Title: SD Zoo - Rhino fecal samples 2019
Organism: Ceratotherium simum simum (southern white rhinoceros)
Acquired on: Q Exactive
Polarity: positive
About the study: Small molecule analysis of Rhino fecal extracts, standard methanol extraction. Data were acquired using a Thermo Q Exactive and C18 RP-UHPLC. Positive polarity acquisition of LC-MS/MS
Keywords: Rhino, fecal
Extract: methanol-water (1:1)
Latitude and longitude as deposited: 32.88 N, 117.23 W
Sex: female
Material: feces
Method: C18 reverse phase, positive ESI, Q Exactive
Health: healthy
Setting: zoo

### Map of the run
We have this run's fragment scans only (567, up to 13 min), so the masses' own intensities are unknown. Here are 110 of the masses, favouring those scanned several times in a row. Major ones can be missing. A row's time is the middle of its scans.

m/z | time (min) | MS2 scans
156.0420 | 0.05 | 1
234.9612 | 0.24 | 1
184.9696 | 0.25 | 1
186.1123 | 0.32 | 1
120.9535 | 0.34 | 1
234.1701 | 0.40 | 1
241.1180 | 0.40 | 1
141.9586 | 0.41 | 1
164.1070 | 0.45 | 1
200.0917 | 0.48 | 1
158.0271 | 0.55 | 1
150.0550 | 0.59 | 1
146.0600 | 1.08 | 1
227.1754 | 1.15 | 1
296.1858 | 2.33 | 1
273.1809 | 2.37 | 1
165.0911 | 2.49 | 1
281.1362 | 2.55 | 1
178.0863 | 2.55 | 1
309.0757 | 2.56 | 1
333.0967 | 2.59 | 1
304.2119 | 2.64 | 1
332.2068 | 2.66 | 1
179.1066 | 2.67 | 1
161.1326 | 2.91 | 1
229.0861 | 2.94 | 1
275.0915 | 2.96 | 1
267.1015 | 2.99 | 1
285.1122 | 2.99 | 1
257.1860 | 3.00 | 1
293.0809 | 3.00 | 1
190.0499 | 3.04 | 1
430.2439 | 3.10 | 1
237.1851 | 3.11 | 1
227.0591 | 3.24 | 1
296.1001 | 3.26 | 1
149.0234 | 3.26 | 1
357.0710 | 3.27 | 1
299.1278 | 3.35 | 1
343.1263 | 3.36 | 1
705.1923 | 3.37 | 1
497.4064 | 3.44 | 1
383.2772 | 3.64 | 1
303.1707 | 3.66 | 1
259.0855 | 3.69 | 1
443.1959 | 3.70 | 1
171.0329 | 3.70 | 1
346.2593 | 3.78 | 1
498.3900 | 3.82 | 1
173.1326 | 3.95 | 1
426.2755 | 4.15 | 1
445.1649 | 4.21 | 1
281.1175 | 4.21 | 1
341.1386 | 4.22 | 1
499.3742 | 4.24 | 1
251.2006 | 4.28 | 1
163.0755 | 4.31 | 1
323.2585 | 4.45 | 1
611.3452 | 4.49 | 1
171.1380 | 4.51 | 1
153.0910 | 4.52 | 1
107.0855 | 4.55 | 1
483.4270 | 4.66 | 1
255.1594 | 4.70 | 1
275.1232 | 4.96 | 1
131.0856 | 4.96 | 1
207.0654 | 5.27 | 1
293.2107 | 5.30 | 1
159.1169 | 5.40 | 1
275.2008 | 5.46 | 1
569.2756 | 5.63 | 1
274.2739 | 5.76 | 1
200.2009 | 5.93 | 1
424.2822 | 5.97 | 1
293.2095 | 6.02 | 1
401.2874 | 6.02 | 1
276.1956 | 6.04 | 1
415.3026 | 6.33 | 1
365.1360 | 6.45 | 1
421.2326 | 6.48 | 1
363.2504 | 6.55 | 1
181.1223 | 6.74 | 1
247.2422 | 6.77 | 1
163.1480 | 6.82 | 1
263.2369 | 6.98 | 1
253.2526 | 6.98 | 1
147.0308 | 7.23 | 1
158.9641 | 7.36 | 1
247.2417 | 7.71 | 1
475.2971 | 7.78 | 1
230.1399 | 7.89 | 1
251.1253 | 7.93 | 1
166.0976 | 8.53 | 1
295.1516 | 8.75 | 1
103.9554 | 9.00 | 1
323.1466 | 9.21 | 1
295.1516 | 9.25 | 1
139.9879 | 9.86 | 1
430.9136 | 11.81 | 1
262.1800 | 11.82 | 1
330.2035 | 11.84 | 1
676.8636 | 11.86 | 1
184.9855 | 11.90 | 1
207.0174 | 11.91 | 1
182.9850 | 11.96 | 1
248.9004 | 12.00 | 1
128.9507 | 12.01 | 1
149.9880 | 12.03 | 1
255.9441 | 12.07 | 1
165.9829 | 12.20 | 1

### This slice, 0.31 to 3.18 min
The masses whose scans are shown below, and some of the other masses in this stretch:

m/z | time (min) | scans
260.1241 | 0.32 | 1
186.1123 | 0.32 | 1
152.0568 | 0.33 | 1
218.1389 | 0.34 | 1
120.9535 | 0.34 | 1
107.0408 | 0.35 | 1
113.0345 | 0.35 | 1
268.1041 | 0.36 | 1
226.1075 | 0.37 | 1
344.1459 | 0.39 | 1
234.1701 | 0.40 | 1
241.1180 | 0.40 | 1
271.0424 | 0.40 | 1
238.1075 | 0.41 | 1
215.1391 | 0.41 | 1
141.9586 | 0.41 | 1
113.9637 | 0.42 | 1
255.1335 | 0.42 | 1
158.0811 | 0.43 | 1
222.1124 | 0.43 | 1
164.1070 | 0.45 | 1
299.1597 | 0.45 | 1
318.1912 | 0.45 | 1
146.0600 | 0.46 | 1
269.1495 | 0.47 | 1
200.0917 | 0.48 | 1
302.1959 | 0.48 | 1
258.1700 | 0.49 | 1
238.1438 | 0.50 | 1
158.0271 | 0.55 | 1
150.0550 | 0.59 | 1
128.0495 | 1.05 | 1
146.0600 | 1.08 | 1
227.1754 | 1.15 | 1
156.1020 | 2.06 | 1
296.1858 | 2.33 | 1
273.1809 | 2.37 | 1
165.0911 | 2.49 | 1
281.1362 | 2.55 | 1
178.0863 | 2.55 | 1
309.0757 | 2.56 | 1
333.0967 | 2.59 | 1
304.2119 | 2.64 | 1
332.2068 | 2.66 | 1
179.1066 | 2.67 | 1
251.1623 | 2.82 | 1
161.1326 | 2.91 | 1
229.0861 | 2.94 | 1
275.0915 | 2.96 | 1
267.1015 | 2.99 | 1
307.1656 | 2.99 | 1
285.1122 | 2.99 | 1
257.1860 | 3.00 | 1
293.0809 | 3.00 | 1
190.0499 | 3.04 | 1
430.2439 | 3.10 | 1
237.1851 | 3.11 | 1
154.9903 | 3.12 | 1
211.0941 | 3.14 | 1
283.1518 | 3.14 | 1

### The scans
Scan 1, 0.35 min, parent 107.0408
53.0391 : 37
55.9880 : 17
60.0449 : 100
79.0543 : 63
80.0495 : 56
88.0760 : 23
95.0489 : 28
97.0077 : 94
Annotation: Small ions: 60.0449 C2H6NO+.

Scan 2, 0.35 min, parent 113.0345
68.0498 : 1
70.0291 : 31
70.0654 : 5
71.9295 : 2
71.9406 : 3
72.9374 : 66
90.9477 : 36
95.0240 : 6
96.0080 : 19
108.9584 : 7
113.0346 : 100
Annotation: Likely Uracil, O=c1cc[nH]c(=O)[nH]1 (C4H4N2O2, [M+H]+).

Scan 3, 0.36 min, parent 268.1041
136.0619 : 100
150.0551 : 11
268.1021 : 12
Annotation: Likely Adenosine, Nc1ncnc2c1ncn2C1OC(CO)C(O)C1O (C10H13N5O4, [M+H]+). Class: Purine nucleosides.
Assigned peaks:
  268.1021 C10H14N5O4+ (precursor)
  150.0551 C8H8NO2+
  136.0619 C5H6N5+ protonated adenine
Candidates for C10H13N5O4 [M+H]+, with the chance of each:
  Adenosine, Nc1ncnc2c1ncn2C1OC(CO)C(O)C1O 0.76
  not listed 0.24

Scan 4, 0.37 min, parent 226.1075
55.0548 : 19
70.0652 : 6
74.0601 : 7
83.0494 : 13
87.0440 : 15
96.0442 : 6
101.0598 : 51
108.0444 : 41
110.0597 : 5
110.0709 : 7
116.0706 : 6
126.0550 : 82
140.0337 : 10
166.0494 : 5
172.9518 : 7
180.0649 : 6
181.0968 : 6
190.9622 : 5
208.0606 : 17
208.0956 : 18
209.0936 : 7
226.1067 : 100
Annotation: Likely formula C11H15NO4 ([M+H]+, ion C11H16NO4+).
Assigned peaks:
  226.1067 C11H16NO4+ (precursor)
  180.0649 C9H10NO3+ loss of C2H6O
  166.0494 C8H8NO3+ loss of C3H8O
  140.0337 C6H6NO3+ loss of C5H10O
  126.0550 C6H8NO2+
  116.0706 C5H10NO2+
  110.0597 C6H8NO+
  108.0444 C6H6NO+
  101.0598 C5H9O2+
  96.0442 C5H6NO+
  87.0440 C4H7O2+
  83.0494 C5H7O+
  74.0601 C3H8NO+
  70.0652 C4H8N+
  55.0548 C4H7+

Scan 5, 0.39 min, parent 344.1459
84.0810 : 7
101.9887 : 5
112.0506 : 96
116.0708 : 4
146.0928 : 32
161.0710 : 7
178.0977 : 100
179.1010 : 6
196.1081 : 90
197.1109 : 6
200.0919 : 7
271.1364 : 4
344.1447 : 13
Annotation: Small ions: 146.0928 C5H12N3O2+, 112.0506 C4H6N3O+, 84.0810 C5H10N+. Formula candidates: C15H26N3O2S2+ 0.32; C14H22N3O7+ 0.15.

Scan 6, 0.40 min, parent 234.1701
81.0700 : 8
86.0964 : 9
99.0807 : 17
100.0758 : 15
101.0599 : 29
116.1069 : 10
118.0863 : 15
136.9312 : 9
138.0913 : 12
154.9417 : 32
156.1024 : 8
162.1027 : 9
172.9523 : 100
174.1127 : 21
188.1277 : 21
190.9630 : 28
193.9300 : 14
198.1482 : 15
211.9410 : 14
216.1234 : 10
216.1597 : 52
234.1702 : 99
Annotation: Likely formula C11H23NO4 ([M+H]+, ion C11H24NO4+).
Assigned peaks:
  234.1702 C11H24NO4+ (precursor)
  216.1597 C11H22NO3+ loss of H2O
  198.1482 C11H20NO2+ loss of 2 H2O
  188.1277 C9H18NO3+ loss of C2H6O
  174.1127 C8H16NO3+ loss of C3H8O
  156.1024 C8H14NO2+
  138.0913 C8H12NO+
  118.0863 C5H12NO2+
  116.1069 C6H14NO+
  101.0599 C5H9O2+
  100.0758 C5H10NO+
  99.0807 C6H11O+
  86.0964 C5H12N+
  81.0700 C6H9+

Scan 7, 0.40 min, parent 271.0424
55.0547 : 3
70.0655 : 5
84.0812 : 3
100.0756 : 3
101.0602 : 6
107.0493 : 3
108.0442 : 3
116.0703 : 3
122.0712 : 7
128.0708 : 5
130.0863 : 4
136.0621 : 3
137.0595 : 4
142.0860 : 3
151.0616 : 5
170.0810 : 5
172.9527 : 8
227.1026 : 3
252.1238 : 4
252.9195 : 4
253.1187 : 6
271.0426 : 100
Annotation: Small ions: 151.0616 C6H7N4O+, 108.0442 C6H6NO+, 107.0493 C7H7O+, 101.0602 C5H9O2+, 70.0655 C4H8N+, 55.0547 C4H7+. Possible markers: 70.0655 (proline immonium).

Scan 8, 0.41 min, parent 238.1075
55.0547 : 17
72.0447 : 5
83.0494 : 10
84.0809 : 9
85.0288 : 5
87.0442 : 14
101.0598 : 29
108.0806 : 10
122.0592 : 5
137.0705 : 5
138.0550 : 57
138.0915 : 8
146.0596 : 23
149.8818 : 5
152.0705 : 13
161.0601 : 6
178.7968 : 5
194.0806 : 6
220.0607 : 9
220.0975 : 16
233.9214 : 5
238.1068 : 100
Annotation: Likely formula C12H15NO4 ([M+H]+, ion C12H16NO4+).
Assigned peaks:
  238.1068 C12H16NO4+ (precursor)
  220.0975 C12H14NO3+ loss of H2O
  194.0806 C10H12NO3+ loss of C2H4O
  161.0601 C10H9O2+ loss of C2H7NO2
  152.0705 C8H10NO2+ loss of C4H6O2
  146.0596 C9H8NO+ loss of C3H8O3
  138.0915 C8H12NO+
  138.0550 C7H8NO2+
  108.0806 C7H10N+
  101.0598 C5H9O2+
  87.0442 C4H7O2+
  85.0288 C4H5O2+
  84.0809 C5H10N+
  83.0494 C5H7O+
  72.0447 C3H6NO+
  55.0547 C4H7+

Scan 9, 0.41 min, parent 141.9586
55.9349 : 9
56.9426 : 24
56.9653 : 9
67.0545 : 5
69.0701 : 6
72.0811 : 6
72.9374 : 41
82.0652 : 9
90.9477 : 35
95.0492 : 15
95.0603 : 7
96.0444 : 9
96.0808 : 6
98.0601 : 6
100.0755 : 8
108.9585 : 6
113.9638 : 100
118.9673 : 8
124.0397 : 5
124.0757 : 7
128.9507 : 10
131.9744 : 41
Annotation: Reads as inorganic or metal-containing ion.

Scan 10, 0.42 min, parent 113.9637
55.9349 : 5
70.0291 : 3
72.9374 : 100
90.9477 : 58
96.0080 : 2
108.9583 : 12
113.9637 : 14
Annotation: Reads as iron adduct ion (FeC2H4NO+).

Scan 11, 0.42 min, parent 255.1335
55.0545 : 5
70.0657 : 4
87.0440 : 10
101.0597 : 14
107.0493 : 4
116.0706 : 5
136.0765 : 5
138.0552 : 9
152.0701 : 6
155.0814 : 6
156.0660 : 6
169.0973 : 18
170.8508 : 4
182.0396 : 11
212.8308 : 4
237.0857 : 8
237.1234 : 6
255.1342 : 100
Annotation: The ion is C12H19N2O4+. This scan alone may not settle the call.
Assigned peaks:
  255.1342 C12H19N2O4+ (precursor)
  237.1234 C12H17N2O3+ loss of H2O
  169.0973 C8H13N2O2+ loss of C4H6O2
  156.0660 C7H10NO3+ loss of C5H9NO
  155.0814 C7H11N2O2+
  152.0701 C8H10NO2+
  138.0552 C7H8NO2+
  136.0765 C8H10NO+
  116.0706 C5H10NO2+
  107.0493 C7H7O+
  101.0597 C5H9O2+
  87.0440 C4H7O2+
  70.0657 C4H8N+
  55.0545 C4H7+

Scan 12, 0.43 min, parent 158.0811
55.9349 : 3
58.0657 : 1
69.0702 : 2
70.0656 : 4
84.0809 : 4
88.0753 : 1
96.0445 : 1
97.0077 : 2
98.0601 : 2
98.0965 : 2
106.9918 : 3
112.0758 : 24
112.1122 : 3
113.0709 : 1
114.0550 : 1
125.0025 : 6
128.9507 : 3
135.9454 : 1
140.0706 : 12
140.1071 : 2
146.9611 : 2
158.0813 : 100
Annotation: Likely formula C7H11NO3 ([M+H]+, ion C7H12NO3+).
Assigned peaks:
  158.0813 C7H12NO3+ (precursor)
  140.0706 C7H10NO2+ loss of H2O
  114.0550 C5H8NO2+ loss of C2H4O
  112.0758 C6H10NO+ loss of CH2O2
  98.0601 C5H8NO+ loss of C2H4O2
  96.0445 C5H6NO+ loss of C2H6O2
  88.0753 C4H10NO+ loss of C3H2O2
  84.0809 C5H10N+ loss of C2H2O3
  70.0656 C4H8N+ loss of C3H4O3
  69.0702 C5H9+ loss of C2H3NO3
  58.0657 C3H8N+

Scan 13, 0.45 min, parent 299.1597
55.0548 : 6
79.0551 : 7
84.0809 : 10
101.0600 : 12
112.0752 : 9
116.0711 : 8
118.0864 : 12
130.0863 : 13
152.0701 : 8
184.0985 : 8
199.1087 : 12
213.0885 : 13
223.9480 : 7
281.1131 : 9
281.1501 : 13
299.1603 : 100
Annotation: Best ion formula, uncertain: C14H23N2O5+. This scan alone may not settle the call.
Assigned peaks:
  299.1603 C14H23N2O5+ (precursor)
  281.1501 C14H21N2O4+ loss of H2O
  199.1087 C9H15N2O3+
  152.0701 C8H10NO2+
  130.0863 C6H12NO2+
  118.0864 C5H12NO2+
  116.0711 C5H10NO2+
  112.0752 C6H10NO+
  101.0600 C5H9O2+
  84.0809 C5H10N+
  79.0551 C6H7+
  55.0548 C4H7+

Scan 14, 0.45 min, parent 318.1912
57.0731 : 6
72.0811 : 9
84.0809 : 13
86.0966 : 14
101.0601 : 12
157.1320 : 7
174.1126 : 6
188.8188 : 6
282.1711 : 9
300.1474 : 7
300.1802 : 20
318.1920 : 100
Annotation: Best ion formula, uncertain: C15H28NO6+. This scan alone may not settle the call.
Assigned peaks:
  318.1920 C15H28NO6+ (precursor)
  300.1802 C15H26NO5+ loss of H2O
  282.1711 C15H24NO4+ loss of 2 H2O
  174.1126 C8H16NO3+
  101.0601 C5H9O2+
  86.0966 C5H12N+
  84.0809 C5H10N+
  72.0811 C4H10N+
Candidates for C15H27NO6 [M+H]+, with the chance of each:
  CC(C)C(O)(C(=O)OCC1CC[N+]2([O-])CCC(O)C12)C(C)O 0.17
  CC(C)C(O)(C(=O)OC1CC[N+]2([O-])CCC(CO)C12)C(C)O 0.11
  not listed 0.72

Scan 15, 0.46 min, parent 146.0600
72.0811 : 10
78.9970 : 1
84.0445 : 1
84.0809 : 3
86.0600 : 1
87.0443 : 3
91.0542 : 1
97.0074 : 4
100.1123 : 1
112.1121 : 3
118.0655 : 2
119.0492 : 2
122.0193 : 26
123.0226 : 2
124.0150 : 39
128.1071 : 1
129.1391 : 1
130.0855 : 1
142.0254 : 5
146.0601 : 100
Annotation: The ion is C9H8NO+.

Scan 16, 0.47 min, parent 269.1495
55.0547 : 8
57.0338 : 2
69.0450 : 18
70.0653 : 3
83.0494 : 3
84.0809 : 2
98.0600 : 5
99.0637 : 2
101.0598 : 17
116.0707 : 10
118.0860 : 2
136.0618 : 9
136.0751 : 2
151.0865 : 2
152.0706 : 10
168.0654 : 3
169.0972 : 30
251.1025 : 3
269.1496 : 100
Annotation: Best ion formula, uncertain: C13H21N2O4+. This scan alone may not settle the call.
Assigned peaks:
  269.1496 C13H21N2O4+ (precursor)
  169.0972 C8H13N2O2+
  168.0654 C8H10NO3+
  152.0706 C8H10NO2+
  151.0865 C8H11N2O+
  136.0751 C8H10NO+
  118.0860 C5H12NO2+
  116.0707 C5H10NO2+
  101.0598 C5H9O2+
  98.0600 C5H8NO+
  84.0809 C5H10N+
  83.0494 C5H7O+
  70.0653 C4H8N+
  69.0450 C3H5N2+
  57.0338 C3H5O+
  55.0547 C4H7+

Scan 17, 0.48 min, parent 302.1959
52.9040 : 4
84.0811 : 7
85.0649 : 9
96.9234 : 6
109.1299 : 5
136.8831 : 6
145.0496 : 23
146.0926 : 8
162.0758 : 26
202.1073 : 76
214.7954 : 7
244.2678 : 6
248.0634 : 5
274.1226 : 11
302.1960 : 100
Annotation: Likely CC1(C)CC(O)CC(C)(C)N1CCOC(=O)CCC(=O)O (C15H27NO5, [M+H]+).
Assigned peaks:
  302.1960 C15H28NO5+ (precursor)
  202.1073 C9H16NO4+
  162.0758 C6H12NO4+
  145.0496 C6H9O4+ from *CCOC(=O)CCC(=O)O
  85.0649 C5H9O+
  84.0811 C5H10N+ tetrahydropyridinium (piperidine type)
Candidates for C15H27NO5 [M+H]+, with the chance of each:
  CC1(C)CC(O)CC(C)(C)N1CCOC(=O)CCC(=O)O 0.70
  not listed 0.30

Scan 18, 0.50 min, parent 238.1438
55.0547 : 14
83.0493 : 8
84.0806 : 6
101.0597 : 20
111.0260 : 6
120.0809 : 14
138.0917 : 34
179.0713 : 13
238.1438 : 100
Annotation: Likely formula C13H19NO3 ([M+H]+, ion C13H20NO3+).
Assigned peaks:
  238.1438 C13H20NO3+ (precursor)
  179.0713 C10H11O3+ loss of C3H9N
  138.0917 C8H12NO+
  120.0809 C8H10N+
  101.0597 C5H9O2+
  84.0806 C5H10N+
  83.0493 C5H7O+
  55.0547 C4H7+
Candidates for C13H19NO3 [M+H]+, with the chance of each:
  7-Angelylretronecine, CC=C(C)C(=O)OC1CCN2CC=C(CO)C12 0.38
  CC=C(C)C(=O)OCC1=CCN2CCC(O)C12 0.07
  CC=C(C)C(=O)OCC1=CCN2CC(O)CC12 0.06
  CC=C(C)C(=O)OC1CC2C(CO)=CCN2C1 0.05
  not listed 0.44

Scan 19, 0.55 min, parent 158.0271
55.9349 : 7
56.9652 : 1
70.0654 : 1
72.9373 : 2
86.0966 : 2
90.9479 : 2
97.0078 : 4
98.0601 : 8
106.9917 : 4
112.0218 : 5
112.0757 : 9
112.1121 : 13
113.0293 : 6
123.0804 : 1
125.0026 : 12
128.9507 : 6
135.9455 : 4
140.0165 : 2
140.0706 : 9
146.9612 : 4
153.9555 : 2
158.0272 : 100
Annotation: Best ion formula, uncertain: C6H8NO2S+. The call may need more than this one scan.

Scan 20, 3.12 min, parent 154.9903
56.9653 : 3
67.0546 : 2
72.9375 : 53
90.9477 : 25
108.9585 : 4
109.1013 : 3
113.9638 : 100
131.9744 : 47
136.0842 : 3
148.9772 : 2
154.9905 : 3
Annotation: Reads as inorganic or metal-containing ion.

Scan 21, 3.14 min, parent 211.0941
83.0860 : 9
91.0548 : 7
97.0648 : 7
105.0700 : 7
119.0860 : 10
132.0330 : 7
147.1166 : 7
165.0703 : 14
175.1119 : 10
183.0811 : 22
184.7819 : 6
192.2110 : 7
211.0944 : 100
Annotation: The ion is C9H16NaO4+. This scan alone may not settle the call.

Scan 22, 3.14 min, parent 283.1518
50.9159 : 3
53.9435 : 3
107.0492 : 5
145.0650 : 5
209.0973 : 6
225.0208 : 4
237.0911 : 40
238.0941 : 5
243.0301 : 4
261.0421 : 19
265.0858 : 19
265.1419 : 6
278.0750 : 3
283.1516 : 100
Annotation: Neutral losses: H2O to 265.1419.

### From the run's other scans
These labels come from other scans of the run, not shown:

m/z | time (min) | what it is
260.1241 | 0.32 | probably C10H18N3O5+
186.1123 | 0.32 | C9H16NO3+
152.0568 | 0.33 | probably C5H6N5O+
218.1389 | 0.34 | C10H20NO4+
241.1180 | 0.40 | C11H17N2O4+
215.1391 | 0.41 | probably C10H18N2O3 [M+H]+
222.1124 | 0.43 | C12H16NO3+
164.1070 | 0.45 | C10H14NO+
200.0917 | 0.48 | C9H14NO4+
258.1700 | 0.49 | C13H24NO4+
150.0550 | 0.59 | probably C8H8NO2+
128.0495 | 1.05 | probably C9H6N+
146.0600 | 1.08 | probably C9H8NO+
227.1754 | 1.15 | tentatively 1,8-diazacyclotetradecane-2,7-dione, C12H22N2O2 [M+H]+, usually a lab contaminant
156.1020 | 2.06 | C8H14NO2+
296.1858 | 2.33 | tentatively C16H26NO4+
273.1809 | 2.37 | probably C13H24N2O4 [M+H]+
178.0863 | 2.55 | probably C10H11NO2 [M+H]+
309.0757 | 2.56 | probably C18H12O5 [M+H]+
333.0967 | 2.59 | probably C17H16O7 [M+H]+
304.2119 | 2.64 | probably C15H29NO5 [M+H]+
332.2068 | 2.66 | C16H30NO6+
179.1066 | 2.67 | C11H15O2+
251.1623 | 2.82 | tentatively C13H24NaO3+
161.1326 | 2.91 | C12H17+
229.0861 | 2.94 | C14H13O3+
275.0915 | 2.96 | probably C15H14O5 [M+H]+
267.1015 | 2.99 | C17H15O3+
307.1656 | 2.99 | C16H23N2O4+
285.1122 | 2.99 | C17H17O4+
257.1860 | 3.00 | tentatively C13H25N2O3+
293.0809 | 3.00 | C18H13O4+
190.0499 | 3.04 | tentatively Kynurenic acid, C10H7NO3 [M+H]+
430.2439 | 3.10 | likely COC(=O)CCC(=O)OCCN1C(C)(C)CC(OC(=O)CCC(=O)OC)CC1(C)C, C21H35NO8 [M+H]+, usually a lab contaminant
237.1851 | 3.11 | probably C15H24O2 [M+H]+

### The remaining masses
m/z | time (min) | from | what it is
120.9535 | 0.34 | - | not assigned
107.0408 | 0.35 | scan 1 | not assigned
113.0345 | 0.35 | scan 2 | likely Uracil, C4H4N2O2 [M+H]+
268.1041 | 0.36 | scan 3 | likely Adenosine, C10H13N5O4 [M+H]+
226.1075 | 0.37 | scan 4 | probably C11H15NO4 [M+H]+
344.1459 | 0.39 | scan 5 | not assigned
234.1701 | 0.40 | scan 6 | probably C11H23NO4 [M+H]+
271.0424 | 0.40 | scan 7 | not assigned
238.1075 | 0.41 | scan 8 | probably C12H15NO4 [M+H]+
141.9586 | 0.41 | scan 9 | probably an inorganic or metal-containing ion
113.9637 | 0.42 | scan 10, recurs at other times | probably an iron adduct ion (perhaps background, or a peak's tail)
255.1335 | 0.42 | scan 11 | probably C12H19N2O4+
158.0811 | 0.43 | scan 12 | probably C7H11NO3 [M+H]+
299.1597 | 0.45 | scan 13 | tentatively C14H23N2O5+
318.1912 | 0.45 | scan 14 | tentatively C15H28NO6+
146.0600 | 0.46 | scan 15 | probably C9H8NO+
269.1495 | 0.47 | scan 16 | tentatively C13H21N2O4+
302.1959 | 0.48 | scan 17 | likely CC1(C)CC(O)CC(C)(C)N1CCOC(=O)CCC(=O)O, C15H27NO5 [M+H]+, usually a lab contaminant
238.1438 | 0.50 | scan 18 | probably C13H19NO3 [M+H]+
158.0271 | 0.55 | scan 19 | tentatively C6H8NO2S+
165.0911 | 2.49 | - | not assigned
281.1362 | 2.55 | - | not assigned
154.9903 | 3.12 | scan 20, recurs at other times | probably an inorganic or metal-containing ion (perhaps background, or a peak's tail)
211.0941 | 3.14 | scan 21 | probably C9H16NaO4+
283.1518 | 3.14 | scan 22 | not assigned